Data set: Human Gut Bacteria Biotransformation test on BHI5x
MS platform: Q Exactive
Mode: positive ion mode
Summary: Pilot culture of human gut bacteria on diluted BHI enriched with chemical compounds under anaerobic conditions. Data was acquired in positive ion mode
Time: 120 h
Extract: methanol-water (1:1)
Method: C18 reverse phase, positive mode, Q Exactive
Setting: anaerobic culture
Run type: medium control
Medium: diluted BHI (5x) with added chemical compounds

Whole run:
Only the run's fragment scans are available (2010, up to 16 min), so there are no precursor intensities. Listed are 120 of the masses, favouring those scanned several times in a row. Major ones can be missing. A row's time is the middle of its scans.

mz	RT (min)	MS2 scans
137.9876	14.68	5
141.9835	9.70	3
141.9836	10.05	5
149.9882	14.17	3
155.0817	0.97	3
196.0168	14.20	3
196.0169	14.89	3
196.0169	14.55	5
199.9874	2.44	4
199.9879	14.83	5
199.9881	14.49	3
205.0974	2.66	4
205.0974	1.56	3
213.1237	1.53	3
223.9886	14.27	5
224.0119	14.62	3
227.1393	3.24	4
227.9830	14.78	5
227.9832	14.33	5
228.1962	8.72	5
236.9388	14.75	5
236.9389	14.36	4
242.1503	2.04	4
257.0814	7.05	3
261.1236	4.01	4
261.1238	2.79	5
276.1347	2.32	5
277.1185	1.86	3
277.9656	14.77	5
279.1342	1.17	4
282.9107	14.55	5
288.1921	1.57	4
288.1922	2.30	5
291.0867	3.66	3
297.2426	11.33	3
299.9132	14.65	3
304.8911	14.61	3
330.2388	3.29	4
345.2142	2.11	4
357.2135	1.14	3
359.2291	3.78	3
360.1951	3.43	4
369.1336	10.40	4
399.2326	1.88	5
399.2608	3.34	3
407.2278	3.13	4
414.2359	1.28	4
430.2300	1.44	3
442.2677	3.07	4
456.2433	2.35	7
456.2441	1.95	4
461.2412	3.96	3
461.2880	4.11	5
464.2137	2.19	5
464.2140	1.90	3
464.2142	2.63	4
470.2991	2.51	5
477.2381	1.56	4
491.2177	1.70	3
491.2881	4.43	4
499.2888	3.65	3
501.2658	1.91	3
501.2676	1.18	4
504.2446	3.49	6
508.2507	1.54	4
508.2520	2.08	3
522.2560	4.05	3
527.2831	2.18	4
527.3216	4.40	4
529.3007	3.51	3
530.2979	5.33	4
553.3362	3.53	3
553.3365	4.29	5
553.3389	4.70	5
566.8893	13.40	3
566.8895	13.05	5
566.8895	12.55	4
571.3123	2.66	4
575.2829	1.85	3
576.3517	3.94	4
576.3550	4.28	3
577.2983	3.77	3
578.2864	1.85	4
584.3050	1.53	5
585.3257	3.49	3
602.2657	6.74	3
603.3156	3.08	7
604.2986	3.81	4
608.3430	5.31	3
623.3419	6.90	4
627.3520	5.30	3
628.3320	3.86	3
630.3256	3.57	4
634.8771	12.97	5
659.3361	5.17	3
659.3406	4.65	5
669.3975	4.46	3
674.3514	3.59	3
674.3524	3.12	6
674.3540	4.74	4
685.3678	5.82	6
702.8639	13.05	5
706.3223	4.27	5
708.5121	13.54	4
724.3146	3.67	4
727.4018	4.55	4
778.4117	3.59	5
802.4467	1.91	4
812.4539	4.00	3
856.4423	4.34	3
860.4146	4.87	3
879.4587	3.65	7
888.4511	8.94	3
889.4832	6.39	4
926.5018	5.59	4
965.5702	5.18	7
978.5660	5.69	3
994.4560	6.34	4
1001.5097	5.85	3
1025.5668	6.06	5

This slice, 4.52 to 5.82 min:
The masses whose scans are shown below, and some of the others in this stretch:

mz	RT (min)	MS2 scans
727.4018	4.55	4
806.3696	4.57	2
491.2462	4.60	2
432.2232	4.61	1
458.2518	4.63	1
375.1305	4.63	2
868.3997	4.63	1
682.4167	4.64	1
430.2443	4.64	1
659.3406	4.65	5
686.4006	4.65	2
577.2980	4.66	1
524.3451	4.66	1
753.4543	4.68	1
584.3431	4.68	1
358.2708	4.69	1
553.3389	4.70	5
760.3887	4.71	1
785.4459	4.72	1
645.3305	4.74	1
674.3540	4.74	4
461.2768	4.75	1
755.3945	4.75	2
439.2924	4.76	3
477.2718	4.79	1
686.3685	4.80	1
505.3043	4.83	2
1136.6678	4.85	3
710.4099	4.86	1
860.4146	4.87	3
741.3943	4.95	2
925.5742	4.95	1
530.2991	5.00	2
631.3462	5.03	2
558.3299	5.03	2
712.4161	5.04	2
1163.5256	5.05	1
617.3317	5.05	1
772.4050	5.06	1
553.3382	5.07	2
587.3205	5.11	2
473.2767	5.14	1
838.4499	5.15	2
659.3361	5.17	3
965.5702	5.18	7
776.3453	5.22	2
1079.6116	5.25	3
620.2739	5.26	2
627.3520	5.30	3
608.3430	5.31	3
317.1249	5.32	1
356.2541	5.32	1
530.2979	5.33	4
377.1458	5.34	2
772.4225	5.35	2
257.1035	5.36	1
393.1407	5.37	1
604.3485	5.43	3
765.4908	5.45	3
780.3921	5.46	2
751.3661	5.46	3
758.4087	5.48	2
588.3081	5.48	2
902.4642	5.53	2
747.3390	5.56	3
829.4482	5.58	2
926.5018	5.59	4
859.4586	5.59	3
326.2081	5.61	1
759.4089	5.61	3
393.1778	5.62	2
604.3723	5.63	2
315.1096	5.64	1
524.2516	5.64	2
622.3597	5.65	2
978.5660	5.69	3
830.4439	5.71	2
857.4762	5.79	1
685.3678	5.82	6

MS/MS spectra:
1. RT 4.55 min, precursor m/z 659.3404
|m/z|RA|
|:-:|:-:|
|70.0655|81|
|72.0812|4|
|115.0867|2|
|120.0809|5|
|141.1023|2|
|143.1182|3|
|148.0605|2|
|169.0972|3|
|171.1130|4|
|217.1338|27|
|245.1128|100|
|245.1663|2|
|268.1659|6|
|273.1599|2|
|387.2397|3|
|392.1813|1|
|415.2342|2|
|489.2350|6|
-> Tentatively CC(NC(=O)C(N)C(C)C)C(=O)N1CCCC1C(=O)NC(Cc1ccccc1)C(=O)N1CCCC1C(=O)NC(CCC(=O)O)C(=O)O or a related isomer (C32H46N6O9, [M+H]+). Confidence 0.65.

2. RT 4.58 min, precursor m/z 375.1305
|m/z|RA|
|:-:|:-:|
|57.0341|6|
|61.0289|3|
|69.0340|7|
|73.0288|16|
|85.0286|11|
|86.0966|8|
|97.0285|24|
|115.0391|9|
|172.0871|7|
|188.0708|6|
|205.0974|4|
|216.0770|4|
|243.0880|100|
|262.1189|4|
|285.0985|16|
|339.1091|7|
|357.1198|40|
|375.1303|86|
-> Likely formula C17H18N4O6 ([M+H]+, ion C17H19N4O6+). Confidence 0.99.

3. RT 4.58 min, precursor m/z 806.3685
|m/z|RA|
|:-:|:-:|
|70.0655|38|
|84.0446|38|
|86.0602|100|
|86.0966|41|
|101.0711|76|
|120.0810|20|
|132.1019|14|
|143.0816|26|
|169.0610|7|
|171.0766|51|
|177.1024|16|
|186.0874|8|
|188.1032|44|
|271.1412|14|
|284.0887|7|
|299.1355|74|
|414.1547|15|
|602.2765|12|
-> Fragments with one fitting formula: 171.0766 C7H11N2O3+, 101.0711 C4H9N2O+, 86.0966 C5H12N+, 86.0602 C4H8NO+, 84.0446 C4H6NO+. Commonly read as 86.0966 (leucine or isoleucine immonium), 84.0446 (glutamate or glutamine fragment), though other structures fit.

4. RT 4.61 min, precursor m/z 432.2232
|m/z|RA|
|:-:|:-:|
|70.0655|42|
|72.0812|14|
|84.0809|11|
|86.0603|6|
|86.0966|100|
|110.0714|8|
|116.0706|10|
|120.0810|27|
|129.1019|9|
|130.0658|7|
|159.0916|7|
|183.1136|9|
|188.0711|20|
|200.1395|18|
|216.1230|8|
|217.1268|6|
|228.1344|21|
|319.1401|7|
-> Fragments with one fitting formula: 120.0810 C8H10N+, 86.0966 C5H12N+, 84.0809 C5H10N+, 72.0812 C4H10N+, 70.0655 C4H8N+. Commonly read as 120.0810 (phenylalanine immonium), 86.0966 (leucine or isoleucine immonium), 70.0655 (proline immonium), though other structures fit.

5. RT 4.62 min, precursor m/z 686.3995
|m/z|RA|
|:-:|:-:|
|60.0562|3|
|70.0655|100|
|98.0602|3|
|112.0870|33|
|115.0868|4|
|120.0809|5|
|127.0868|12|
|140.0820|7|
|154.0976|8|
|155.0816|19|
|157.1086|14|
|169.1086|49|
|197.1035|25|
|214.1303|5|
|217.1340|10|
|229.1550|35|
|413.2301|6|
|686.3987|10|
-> Tentatively CCC(C)C(NC(=O)C1CCCN1C(=O)C(Cc1ccccc1)NC(=O)C1CCCN1C(=O)CNC(=O)C(N)CCCNC(=N)N)C(=O)O or a related isomer (C33H51N9O7, [M+H]+). Confidence 0.60. Likely class: Polypeptides.

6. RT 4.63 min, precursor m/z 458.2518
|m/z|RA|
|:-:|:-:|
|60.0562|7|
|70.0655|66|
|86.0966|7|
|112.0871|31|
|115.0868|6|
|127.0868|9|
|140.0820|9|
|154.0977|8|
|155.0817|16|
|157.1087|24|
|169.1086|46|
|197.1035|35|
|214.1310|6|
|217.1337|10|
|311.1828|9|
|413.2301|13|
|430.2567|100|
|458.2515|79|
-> Best ion formula, uncertain: C22H32N7O4+. Confidence 0.80.
Possible structures for C22H31N7O4 [M+H]+ (probability):
N=C(N)NCCCC1NC(=O)CNC(=O)C2CCCN2C(=O)C(Cc2ccccc2)NC1=O (in silico), p=8%
N=C(N)NCCCC1NC(=O)C(Cc2ccccc2)NC(=O)C2CCCN2C(=O)CNC1=O (in silico), p=4%
none of these, p=88%

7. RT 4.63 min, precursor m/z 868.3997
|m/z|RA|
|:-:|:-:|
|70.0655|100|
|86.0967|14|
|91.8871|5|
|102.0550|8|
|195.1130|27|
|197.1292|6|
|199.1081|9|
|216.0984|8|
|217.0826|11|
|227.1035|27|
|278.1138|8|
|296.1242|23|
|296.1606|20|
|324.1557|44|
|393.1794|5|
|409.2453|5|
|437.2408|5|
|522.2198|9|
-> Fragments with one fitting formula: 102.0550 C4H8NO2+, 86.0967 C5H12N+, 70.0655 C4H8N+. Commonly read as 70.0655 (proline immonium), though other structures fit.

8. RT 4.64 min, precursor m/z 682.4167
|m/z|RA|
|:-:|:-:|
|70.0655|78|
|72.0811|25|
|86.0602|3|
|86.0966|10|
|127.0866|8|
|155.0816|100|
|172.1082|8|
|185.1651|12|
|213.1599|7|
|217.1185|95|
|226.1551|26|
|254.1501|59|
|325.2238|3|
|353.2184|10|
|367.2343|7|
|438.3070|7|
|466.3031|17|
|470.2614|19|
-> Fragments with one fitting formula: 172.1082 C7H14N3O2+, 155.0816 C7H11N2O2+, 86.0966 C5H12N+, 72.0811 C4H10N+, 70.0655 C4H8N+. Commonly read as 70.0655 (proline immonium), though other structures fit.

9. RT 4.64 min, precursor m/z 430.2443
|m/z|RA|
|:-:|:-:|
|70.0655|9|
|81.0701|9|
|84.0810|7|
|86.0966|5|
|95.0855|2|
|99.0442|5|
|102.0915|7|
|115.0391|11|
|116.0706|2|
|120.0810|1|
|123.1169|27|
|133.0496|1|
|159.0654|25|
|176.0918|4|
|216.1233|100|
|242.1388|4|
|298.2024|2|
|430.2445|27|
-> Likely COC(=O)CCC(=O)OCCN1C(C)(C)CC(OC(=O)CCC(=O)OC)CC1(C)C (C21H35NO8, [M+H]+). Confidence 0.77. Likely class: Carboxylic acids and derivatives.
Possible structures for C21H35NO8 [M+H]+ (probability):
COC(=O)CCC(=O)OCCN1C(C)(C)CC(OC(=O)CCC(=O)OC)CC1(C)C, p=77%
none of these, p=23%

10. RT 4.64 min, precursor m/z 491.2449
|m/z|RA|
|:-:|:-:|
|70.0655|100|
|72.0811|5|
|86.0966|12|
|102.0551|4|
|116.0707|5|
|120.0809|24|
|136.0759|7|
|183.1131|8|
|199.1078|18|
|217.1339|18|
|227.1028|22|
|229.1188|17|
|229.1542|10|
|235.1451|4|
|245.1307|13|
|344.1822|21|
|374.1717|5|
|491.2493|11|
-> Fragments with one fitting formula: 136.0759 C8H10NO+, 120.0809 C8H10N+, 86.0966 C5H12N+, 72.0811 C4H10N+, 70.0655 C4H8N+. Commonly read as 120.0809 (phenylalanine immonium), 70.0655 (proline immonium), though other structures fit.

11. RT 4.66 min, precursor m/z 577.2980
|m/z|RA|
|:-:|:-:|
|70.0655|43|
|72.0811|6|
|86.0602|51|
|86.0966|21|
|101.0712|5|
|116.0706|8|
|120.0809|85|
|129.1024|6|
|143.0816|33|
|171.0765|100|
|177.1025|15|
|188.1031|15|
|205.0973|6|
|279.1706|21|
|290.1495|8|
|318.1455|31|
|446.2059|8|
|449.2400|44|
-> Likely formula C27H40N6O8 ([M+H]+, ion C27H41N6O8+). A better scan would help confirm this. Confidence 0.90.

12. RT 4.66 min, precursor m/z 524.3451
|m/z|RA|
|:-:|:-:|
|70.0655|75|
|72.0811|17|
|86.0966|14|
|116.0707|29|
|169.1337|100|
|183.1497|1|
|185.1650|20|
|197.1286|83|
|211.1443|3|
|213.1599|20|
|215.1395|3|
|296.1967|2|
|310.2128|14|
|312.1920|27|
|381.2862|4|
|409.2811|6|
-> Tentatively CC(C)CC(NC(=O)C(N)C(C)C)C(=O)N1CCCC1C(=O)NC(C(=O)N1CCCC1C(=O)O)C(C)C or a related isomer (C26H45N5O6, [M+H]+). Confidence 0.61.

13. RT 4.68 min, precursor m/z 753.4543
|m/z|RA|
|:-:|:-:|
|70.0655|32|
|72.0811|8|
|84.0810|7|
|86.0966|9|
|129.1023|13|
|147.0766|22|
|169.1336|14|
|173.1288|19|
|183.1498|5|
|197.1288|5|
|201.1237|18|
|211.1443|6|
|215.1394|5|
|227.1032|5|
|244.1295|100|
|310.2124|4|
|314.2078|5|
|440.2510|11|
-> Fragments with one fitting formula: 173.1288 C8H17N2O2+, 169.1336 C9H17N2O+, 147.0766 C5H11N2O3+, 129.1023 C6H13N2O+, 70.0655 C4H8N+. Commonly read as 70.0655 (proline immonium), though other structures fit.

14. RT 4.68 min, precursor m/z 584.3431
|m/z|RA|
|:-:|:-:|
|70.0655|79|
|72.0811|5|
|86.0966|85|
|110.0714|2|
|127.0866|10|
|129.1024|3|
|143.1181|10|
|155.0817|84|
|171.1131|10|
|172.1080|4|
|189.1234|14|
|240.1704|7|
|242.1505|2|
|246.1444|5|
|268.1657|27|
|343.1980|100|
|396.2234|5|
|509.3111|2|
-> Fragments with one fitting formula: 171.1131 C8H15N2O2+, 155.0817 C7H11N2O2+, 127.0866 C6H11N2O+, 86.0966 C5H12N+, 70.0655 C4H8N+. Commonly read as 86.0966 (leucine or isoleucine immonium), 70.0655 (proline immonium), though other structures fit.

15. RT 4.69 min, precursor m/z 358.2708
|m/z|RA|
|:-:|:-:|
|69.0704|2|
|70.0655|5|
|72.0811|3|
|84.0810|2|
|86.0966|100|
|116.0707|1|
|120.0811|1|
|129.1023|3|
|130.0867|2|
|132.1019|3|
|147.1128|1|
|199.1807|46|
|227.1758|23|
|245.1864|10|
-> Likely formula C18H35N3O4 ([M+H]+, ion C18H36N3O4+). Confidence 0.99.
Possible structures for C18H35N3O4 [M+H]+ (probability):
Leu-leu-leu, CC(C)CC(N)C(=O)NC(CC(C)C)C(=O)NC(CC(C)C)C(=O)O, p=15%
Ile-Ile-Ile, CCC(C)C(N)C(=O)NC(C(=O)NC(C(=O)O)C(C)CC)C(C)CC, p=4%
none of these, p=81%

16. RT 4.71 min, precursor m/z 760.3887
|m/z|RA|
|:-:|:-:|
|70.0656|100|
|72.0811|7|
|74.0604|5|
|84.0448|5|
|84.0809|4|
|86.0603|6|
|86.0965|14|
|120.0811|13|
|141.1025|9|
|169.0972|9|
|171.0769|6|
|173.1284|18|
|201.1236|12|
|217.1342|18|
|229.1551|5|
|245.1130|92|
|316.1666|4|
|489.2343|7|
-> Best ion formula, uncertain: C36H54N7O11+. Confidence 0.65.

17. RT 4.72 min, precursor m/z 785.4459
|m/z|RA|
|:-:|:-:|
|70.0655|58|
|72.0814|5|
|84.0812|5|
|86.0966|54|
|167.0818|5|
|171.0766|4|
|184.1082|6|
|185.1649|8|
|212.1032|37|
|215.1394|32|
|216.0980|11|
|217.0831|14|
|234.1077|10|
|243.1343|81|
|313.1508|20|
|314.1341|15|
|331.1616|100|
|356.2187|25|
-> Fragments with one fitting formula: 86.0966 C5H12N+, 70.0655 C4H8N+. Commonly read as 86.0966 (leucine or isoleucine immonium), 70.0655 (proline immonium), though other structures fit.

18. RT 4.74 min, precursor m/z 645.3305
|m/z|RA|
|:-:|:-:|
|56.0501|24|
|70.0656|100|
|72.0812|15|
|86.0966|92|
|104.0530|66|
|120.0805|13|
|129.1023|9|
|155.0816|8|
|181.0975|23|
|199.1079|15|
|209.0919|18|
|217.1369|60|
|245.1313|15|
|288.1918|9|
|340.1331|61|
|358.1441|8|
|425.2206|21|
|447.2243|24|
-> Best ion formula, uncertain: C28H49N6O9S+. Confidence 0.59.
Possible structures for C28H48N6O9S [M+H]+ (probability):
CCC(C)C(NC(=O)C(CCSC)NC(=O)C1CCCN1C(=O)C(N)CCC(=O)O)C(=O)NCC(=O)NC(C(=O)O)C(C)C, p=19%
none of these, p=81%

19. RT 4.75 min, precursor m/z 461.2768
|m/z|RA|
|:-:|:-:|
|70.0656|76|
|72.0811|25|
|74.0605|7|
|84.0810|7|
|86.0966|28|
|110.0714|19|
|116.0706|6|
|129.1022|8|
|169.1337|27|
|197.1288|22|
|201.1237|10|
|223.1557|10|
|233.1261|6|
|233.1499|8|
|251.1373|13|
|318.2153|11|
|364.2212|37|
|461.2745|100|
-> Best ion formula, uncertain: C24H37N4O5+. The call may need more than this one scan. Confidence 0.60.

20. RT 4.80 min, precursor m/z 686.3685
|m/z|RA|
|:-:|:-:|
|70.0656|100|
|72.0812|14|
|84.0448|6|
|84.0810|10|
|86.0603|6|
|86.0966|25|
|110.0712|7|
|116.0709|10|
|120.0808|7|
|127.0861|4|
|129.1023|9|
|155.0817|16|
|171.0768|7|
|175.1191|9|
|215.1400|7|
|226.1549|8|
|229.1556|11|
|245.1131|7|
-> Fragments with one fitting formula: 155.0817 C7H11N2O2+, 116.0709 C5H10NO2+, 86.0966 C5H12N+, 72.0812 C4H10N+, 70.0656 C4H8N+. Commonly read as 86.0966 (leucine or isoleucine immonium), 70.0656 (proline immonium), though other structures fit.

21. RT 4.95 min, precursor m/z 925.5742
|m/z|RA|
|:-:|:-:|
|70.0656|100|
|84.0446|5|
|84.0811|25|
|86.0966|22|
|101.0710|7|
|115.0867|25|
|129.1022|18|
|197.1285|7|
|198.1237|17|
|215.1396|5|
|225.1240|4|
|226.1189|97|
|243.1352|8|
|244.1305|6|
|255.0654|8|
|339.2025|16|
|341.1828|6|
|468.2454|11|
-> Fragments with one fitting formula: 129.1022 C6H13N2O+, 115.0867 C5H11N2O+, 86.0966 C5H12N+, 84.0811 C5H10N+, 70.0656 C4H8N+. Commonly read as 86.0966 (leucine or isoleucine immonium), 84.0811 (lysine or pipecolate immonium), 70.0656 (proline immonium), though other structures fit.

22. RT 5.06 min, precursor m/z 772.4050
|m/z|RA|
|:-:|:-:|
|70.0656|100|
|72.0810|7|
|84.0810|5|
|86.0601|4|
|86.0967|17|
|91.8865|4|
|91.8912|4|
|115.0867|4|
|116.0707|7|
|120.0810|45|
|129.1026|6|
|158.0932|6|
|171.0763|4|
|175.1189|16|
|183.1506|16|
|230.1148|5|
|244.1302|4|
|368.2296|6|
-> Fragments with one fitting formula: 120.0810 C8H10N+, 116.0707 C5H10NO2+, 86.0967 C5H12N+, 72.0810 C4H10N+, 70.0656 C4H8N+. Commonly read as 120.0810 (phenylalanine immonium), 86.0967 (leucine or isoleucine immonium), 70.0656 (proline immonium), though other structures fit.

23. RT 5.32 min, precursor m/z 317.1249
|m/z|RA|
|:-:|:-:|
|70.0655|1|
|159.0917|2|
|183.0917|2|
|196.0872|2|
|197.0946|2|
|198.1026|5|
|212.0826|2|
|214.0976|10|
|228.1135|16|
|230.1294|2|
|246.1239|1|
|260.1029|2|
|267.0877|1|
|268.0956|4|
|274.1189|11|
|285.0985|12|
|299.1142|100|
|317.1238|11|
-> Likely formula C15H16N4O4 ([M+H]+, ion C15H17N4O4+). Confidence 0.97.

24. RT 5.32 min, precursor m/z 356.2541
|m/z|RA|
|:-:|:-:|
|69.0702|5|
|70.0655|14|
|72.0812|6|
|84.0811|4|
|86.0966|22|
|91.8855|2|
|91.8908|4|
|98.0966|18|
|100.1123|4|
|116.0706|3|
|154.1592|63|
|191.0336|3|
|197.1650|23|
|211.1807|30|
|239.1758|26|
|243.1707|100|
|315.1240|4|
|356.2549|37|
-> Likely formula C18H33N3O4 ([M+H]+, ion C18H34N3O4+). Confidence 0.80.

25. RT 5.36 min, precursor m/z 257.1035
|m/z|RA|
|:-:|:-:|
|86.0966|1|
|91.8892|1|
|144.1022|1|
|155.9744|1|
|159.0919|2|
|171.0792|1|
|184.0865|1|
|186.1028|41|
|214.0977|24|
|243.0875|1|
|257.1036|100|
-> Ion formula C13H13N4O2+; adduct and structure open. Confidence 1.00. Likely class: Pteridines and derivatives.

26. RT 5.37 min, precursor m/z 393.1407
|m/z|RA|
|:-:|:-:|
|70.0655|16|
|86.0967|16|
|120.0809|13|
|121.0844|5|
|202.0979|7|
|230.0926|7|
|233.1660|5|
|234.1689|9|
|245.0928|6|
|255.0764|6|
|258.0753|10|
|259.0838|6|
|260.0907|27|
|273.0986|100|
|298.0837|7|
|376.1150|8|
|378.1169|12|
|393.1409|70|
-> Likely formula C17H20N4O7 ([M+H]+, ion C17H21N4O7+). Confidence 0.95. Likely class: Pteridines and derivatives.
Possible structures for C17H20N4O7 [M+H]+ (probability):
Cc1cc2nc3c(=O)[nH]c(=O)nc-3n(CC(O)C(O)C(O)CO)c2cc1CO, p=18%
COc1cc2c(cc1C)nc1c(=O)[nH]c(=O)nc-1n2CC(O)C(O)C(O)CO, p=14%
Cc1cc2n(CC(O)C(O)C(O)CO)c3[nH]c(=O)[nH]c(=O)c3nc-2c(=O)c1C, p=8%
Cc1cc2c(cc1C)N(CC(O)C(O)C(O)CO)C1=NC(=O)[NH+]([O-])C(=O)C1=N2, p=5%
none of these, p=55%

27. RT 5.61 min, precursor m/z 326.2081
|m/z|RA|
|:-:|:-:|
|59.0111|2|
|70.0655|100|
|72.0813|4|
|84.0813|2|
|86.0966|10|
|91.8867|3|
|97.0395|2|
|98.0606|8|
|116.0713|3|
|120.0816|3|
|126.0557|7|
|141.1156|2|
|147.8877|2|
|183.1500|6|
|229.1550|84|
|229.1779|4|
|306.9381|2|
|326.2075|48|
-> Likely formula C16H27N3O4 ([M+H]+, ion C16H28N3O4+). Confidence 0.97.
Possible structures for C16H27N3O4 [M+H]+ (probability):
Pro-Ile-Pro, CCC(C)C(NC(=O)C1CCCN1)C(=O)N1CCCC1C(=O)O, p=15%
Ile-Pro-Pro, CCC(C)C(N)C(=O)N1CCCC1C(=O)N1CCCC1C(=O)O, p=8%
Pro-Leu-Pro, CC(C)CC(NC(=O)C1CCCN1)C(=O)N1CCCC1C(=O)O, p=7%
none of these, p=70%

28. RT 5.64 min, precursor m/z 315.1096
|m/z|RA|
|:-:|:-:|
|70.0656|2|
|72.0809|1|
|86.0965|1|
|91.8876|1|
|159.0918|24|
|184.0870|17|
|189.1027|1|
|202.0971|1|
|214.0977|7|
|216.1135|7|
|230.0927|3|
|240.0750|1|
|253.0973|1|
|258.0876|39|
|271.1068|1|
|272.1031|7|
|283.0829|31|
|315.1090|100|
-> Likely formula C15H14N4O4 ([M+H]+, ion C15H15N4O4+). Confidence 0.97. Likely class: Pteridines and derivatives.

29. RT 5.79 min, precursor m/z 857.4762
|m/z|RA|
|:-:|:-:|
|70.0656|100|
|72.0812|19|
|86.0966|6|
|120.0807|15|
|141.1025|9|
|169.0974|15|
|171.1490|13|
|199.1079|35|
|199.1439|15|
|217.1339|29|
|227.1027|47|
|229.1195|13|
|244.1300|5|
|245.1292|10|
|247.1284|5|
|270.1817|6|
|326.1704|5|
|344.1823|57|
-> Ion formula C42H65N8O11+; adduct and structure open. Confidence 0.93. Likely class: Carboxylic acids and derivatives.

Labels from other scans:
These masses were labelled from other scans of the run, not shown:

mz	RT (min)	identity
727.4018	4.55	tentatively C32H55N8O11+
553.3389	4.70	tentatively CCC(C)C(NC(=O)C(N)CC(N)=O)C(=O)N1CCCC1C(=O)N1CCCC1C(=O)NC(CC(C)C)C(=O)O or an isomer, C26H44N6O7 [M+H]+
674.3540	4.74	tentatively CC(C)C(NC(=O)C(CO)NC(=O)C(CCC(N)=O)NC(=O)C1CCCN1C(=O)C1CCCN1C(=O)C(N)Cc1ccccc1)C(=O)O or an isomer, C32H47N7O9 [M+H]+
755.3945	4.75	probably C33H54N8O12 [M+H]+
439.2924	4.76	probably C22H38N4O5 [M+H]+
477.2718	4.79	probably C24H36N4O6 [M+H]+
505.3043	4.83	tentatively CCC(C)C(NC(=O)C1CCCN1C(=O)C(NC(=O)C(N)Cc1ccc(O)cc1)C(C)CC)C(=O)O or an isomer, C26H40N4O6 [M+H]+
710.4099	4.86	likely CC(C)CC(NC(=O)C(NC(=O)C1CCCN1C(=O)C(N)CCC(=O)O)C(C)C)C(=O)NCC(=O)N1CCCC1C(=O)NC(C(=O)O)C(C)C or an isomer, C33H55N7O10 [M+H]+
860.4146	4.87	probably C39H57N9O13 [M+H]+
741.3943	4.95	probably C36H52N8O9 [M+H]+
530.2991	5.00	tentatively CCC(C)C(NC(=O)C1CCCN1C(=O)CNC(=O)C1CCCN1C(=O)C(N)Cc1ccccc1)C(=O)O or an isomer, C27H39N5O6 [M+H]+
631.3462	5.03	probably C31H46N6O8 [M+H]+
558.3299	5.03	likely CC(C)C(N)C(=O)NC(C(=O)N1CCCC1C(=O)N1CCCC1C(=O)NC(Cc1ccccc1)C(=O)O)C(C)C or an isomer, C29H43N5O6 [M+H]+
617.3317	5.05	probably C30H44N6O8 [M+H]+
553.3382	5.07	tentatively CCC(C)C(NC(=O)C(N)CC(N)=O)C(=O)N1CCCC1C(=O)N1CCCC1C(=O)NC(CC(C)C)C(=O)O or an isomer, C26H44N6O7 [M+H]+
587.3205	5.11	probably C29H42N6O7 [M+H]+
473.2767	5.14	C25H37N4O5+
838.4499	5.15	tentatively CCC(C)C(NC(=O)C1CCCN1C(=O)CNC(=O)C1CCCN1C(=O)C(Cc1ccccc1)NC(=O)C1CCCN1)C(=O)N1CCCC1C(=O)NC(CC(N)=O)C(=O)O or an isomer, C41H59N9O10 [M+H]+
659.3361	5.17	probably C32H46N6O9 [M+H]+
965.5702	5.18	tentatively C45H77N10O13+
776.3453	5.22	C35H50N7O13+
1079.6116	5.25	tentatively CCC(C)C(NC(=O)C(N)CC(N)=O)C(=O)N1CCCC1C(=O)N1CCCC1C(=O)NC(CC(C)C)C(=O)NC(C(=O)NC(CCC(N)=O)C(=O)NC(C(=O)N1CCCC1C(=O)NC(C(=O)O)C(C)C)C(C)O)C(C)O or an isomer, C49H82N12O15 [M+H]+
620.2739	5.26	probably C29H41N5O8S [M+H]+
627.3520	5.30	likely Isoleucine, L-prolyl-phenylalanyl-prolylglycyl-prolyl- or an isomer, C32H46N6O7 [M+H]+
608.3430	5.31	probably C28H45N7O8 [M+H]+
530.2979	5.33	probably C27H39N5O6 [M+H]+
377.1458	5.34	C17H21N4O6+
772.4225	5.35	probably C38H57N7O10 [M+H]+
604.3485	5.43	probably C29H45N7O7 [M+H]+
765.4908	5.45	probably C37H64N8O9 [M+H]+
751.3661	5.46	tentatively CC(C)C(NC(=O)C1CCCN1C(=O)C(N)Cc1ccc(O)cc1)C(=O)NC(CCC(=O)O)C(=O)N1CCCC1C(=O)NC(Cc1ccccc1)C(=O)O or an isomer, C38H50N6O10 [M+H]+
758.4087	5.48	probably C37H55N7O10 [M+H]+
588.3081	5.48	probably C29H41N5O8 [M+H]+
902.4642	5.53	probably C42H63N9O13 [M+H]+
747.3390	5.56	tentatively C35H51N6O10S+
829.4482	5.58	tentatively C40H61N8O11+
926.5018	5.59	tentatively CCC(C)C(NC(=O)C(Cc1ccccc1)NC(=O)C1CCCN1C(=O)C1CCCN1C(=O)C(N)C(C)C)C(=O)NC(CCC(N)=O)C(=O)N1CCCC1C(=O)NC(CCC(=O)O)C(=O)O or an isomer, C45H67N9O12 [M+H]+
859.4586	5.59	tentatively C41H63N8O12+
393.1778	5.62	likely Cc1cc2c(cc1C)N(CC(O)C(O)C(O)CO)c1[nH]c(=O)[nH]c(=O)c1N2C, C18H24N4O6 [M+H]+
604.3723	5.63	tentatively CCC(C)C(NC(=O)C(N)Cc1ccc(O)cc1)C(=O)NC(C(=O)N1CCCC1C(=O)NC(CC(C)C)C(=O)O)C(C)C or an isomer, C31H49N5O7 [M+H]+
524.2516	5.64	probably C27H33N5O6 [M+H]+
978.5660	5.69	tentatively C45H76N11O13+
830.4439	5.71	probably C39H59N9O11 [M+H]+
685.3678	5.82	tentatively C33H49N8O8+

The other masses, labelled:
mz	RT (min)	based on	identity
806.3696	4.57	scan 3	unassigned
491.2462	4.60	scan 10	unassigned
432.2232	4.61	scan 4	unassigned
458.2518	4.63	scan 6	tentatively C22H32N7O4+
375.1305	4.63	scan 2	probably C17H18N4O6 [M+H]+
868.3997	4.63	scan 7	unassigned
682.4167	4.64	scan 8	unassigned
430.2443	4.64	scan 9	likely COC(=O)CCC(=O)OCCN1C(C)(C)CC(OC(=O)CCC(=O)OC)CC1(C)C, C21H35NO8 [M+H]+, usually a lab contaminant
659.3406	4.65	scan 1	tentatively CC(NC(=O)C(N)C(C)C)C(=O)N1CCCC1C(=O)NC(Cc1ccccc1)C(=O)N1CCCC1C(=O)NC(CCC(=O)O)C(=O)O or an isomer, C32H46N6O9 [M+H]+
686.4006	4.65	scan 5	tentatively CCC(C)C(NC(=O)C1CCCN1C(=O)C(Cc1ccccc1)NC(=O)C1CCCN1C(=O)CNC(=O)C(N)CCCNC(=N)N)C(=O)O or an isomer, C33H51N9O7 [M+H]+
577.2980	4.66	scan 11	probably C27H40N6O8 [M+H]+
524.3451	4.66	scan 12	tentatively CC(C)CC(NC(=O)C(N)C(C)C)C(=O)N1CCCC1C(=O)NC(C(=O)N1CCCC1C(=O)O)C(C)C or an isomer, C26H45N5O6 [M+H]+
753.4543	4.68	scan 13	unassigned
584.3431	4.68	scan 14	unassigned
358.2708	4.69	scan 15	probably C18H35N3O4 [M+H]+
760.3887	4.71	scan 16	tentatively C36H54N7O11+
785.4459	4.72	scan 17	unassigned
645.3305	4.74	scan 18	tentatively C28H49N6O9S+
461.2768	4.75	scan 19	tentatively C24H37N4O5+
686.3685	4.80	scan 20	unassigned
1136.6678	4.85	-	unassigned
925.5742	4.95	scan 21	unassigned
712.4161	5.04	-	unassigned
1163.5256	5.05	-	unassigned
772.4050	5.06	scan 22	unassigned
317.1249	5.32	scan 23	probably C15H16N4O4 [M+H]+
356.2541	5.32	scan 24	probably C18H33N3O4 [M+H]+
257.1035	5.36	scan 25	C13H13N4O2+
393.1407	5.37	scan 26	probably C17H20N4O7 [M+H]+
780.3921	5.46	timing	probably [M+Na]+ of the molecule that gives 758.4087 (C37H55N7O10)
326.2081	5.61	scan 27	probably C16H27N3O4 [M+H]+
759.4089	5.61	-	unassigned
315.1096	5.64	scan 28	probably C15H14N4O4 [M+H]+
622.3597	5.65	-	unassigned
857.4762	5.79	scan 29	C42H65N8O11+

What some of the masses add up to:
- At 5.48 min, 2 masses probably come from one molecule, C37H55N7O10: 758.4087 [M+H]+ and 780.3921 [M+Na]+.